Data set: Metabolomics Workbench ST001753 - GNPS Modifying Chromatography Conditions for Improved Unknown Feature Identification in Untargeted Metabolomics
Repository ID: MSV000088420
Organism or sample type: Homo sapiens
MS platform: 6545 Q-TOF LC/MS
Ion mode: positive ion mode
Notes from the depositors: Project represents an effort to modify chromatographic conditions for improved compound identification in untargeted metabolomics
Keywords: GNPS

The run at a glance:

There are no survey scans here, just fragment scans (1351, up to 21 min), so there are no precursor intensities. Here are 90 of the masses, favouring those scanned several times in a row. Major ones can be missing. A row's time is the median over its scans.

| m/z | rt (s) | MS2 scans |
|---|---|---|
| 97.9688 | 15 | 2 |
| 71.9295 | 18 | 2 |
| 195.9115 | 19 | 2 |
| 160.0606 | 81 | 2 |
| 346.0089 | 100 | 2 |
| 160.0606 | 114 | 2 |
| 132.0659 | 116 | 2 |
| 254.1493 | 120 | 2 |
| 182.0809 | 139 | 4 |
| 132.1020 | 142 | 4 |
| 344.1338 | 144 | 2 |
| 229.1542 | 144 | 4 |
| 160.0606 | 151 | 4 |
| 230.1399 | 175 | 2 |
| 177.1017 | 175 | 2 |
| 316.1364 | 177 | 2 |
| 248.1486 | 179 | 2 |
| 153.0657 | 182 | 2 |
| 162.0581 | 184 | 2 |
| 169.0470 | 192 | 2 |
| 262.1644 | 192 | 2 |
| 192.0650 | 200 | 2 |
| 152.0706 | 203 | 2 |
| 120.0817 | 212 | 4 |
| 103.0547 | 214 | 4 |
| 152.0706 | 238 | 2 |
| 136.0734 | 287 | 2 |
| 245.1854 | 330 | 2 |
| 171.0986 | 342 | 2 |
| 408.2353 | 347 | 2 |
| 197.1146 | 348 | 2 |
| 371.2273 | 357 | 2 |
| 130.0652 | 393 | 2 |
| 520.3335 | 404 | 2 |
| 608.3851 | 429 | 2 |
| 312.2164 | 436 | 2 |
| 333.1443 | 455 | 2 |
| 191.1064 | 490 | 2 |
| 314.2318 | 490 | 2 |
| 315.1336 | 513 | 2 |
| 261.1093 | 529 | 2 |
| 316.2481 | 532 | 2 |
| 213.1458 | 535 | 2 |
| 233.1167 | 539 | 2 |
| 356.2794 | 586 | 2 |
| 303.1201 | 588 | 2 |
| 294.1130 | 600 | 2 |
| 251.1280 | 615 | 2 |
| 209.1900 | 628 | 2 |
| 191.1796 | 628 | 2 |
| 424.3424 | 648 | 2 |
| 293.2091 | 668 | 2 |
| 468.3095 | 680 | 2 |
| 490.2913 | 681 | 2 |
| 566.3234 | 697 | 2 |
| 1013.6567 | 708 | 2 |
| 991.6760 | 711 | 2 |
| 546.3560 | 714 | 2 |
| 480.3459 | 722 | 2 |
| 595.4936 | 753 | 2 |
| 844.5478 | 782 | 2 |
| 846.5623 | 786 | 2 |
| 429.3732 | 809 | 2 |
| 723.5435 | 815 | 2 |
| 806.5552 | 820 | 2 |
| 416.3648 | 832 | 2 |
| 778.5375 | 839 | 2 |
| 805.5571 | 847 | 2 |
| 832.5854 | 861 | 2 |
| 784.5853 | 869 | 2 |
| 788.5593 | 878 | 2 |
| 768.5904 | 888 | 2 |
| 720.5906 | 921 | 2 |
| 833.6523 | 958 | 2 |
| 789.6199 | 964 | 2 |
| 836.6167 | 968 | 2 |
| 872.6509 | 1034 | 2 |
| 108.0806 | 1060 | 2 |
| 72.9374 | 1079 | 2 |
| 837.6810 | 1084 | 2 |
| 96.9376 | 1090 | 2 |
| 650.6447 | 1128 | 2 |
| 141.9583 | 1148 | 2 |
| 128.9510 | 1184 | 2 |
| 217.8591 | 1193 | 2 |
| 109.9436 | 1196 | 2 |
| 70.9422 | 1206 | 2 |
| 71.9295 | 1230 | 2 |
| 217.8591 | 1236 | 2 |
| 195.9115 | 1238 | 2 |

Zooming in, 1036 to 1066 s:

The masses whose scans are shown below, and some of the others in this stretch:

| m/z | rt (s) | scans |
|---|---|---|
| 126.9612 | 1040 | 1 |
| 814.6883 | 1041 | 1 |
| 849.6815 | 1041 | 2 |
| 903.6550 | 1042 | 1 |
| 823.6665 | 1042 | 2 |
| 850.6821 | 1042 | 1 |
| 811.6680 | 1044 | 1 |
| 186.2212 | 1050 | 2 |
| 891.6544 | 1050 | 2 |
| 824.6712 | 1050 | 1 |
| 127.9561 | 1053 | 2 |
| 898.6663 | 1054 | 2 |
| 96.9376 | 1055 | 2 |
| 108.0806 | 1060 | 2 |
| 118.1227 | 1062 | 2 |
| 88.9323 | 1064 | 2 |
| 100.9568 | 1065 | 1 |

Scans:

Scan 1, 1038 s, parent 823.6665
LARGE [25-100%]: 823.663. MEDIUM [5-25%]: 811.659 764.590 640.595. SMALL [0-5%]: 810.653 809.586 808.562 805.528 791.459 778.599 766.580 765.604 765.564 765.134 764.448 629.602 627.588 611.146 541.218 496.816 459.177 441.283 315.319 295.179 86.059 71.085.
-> Probably SM 41:1;O2, C46H93N2O6P, as [M+Na]+. Confidence 0.76.

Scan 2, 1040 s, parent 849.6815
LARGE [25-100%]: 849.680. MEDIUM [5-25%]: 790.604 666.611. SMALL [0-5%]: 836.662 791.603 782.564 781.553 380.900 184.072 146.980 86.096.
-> Lipid SM 43:2;O2 (C48H95N2O6P, [M+Na]+); chains and positions are not fixed. Confidence 0.97.

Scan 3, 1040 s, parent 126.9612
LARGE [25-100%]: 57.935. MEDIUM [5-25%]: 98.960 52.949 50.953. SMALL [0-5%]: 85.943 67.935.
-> Reads as inorganic or metal-containing ion. Confidence 0.80.

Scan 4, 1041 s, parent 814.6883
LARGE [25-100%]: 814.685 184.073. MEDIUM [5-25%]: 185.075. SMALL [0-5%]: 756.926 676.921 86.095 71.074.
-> Probably SM 42:2;O2, C47H93N2O6P, as [M+H]+. What was isolated is the M+1 isotope of that ion. Confidence 0.83.

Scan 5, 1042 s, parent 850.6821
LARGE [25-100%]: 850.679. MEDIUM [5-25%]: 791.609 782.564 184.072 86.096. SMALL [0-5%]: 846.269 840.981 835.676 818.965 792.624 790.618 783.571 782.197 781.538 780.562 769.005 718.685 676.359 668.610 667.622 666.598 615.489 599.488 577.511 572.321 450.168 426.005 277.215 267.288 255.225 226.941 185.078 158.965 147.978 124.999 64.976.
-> Tentative composition C48H95N2NaO6P+. What was isolated is the M+1 isotope of that ion.

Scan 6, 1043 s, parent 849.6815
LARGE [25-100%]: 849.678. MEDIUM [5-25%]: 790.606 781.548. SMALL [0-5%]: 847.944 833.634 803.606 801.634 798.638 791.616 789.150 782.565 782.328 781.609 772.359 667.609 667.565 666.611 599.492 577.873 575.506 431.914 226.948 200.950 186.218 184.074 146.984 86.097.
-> Lipid SM 43:2;O2 (C48H95N2O6P, [M+Na]+); chains and positions are not fixed. Confidence 0.93.

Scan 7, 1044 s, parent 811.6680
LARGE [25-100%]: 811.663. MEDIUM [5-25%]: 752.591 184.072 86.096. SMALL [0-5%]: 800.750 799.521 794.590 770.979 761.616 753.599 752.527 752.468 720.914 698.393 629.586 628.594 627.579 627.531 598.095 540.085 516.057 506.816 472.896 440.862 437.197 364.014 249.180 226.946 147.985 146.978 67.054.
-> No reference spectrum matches. No confident formula. Mass differences fit C3H9N to 752.591. Small ions: 86.096 C5H12N+, 67.054 C5H7+.

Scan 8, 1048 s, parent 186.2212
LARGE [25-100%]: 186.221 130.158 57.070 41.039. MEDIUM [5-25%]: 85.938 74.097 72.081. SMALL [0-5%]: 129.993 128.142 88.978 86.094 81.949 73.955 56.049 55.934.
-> Ion formula C12H28N+; adduct and structure open. Confidence 1.00.

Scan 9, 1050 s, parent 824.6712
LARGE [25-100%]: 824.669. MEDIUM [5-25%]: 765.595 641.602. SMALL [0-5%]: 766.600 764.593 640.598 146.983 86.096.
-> Tentative composition C46H93N2NaO6P+. What was isolated is the M+1 isotope of that ion.

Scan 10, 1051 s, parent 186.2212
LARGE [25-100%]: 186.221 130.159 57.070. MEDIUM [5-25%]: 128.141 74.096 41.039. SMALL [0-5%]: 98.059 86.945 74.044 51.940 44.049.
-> Ion formula C12H28N+; adduct and structure open. Confidence 1.00.

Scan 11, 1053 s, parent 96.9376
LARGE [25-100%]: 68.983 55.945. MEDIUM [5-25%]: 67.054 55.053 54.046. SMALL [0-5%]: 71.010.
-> Reads as inorganic or metal-containing ion. Confidence 0.80.

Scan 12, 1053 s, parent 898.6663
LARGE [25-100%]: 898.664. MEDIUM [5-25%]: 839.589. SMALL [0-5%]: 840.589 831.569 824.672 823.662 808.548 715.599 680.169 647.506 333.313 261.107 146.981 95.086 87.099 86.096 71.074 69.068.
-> Ion C52H94NNaO7P+, likely [M+Na]+ of C52H94NO7P; structure open. Confidence 0.93.

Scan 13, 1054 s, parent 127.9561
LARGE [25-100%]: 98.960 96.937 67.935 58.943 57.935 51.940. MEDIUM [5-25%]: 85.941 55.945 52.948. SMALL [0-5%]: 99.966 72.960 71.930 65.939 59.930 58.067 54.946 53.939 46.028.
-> Reads as inorganic or metal-containing ion. Confidence 0.80.

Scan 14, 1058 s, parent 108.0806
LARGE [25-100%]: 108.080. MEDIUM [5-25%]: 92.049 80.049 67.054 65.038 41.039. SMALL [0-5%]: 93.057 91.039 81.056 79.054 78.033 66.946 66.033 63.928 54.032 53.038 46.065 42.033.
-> [M+H]+ of C7H9N. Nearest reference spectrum 2,6-Dimethylpyridine, Cc1cccc(C)n1; the fit is partial, so an isomer is as likely.

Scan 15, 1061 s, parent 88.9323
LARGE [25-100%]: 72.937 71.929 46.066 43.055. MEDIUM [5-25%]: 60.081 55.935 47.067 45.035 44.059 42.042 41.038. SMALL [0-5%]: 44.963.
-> Likely iron adduct ion: FeHO2+. Confidence 0.97.

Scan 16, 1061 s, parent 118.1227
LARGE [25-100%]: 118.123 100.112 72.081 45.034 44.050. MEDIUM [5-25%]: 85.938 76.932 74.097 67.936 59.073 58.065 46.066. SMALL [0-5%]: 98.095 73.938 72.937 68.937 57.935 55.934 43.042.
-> Putatively N,N-Diethylethanolamine (C6H15NO, [M+H]+): C(C)N(CC)CCO

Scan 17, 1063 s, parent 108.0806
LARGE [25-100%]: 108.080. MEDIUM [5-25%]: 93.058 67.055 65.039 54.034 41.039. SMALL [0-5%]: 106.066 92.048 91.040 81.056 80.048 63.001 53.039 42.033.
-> Tentative composition C7H10N+. This spectrum alone may not be enough to confirm it. Confidence 0.84.

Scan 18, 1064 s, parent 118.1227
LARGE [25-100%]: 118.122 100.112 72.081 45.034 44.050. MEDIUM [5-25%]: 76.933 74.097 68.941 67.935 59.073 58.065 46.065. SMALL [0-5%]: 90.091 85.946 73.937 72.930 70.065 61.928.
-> N,N-Diethylethanolamine, C6H15NO, [M+H]+, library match (level 2). SMILES CCN(CC)CCO

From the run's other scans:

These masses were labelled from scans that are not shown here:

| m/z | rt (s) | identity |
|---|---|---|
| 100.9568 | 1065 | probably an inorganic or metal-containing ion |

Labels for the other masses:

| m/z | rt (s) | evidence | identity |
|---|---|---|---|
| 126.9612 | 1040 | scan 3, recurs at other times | probably an inorganic or metal-containing ion (perhaps background, or a peak's tail) |
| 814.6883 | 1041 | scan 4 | perhaps an isotope peak of C47H94N2O6P+ |
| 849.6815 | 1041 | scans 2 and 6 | SM 43:2;O2, C48H95N2O6P [M+Na]+ |
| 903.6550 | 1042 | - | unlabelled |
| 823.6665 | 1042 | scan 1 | likely SM 41:1;O2, C46H93N2O6P [M+Na]+ |
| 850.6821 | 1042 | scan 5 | perhaps an isotope peak of C48H95N2NaO6P+ |
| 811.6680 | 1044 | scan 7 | unlabelled |
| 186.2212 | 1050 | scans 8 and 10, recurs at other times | C12H28N+ (perhaps background, or a peak's tail) |
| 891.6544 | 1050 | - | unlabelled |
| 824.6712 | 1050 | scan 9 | perhaps an isotope peak of C46H93N2NaO6P+ |
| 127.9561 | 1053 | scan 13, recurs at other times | probably an inorganic or metal-containing ion (perhaps background, or a peak's tail) |
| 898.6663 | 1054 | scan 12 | probably C52H94NO7P [M+Na]+ |
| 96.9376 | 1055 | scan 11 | probably an inorganic or metal-containing ion |
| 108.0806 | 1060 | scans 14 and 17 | tentatively 2,6-Dimethylpyridine or an isomer, C7H9N [M+H]+, usually a lab contaminant |
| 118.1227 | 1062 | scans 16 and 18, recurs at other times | putatively N,N-Diethylethanolamine, C6H15NO [M+H]+, usually a lab contaminant (perhaps background, or a peak's tail) |
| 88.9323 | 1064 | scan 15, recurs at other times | probably an iron adduct ion (perhaps background, or a peak's tail) |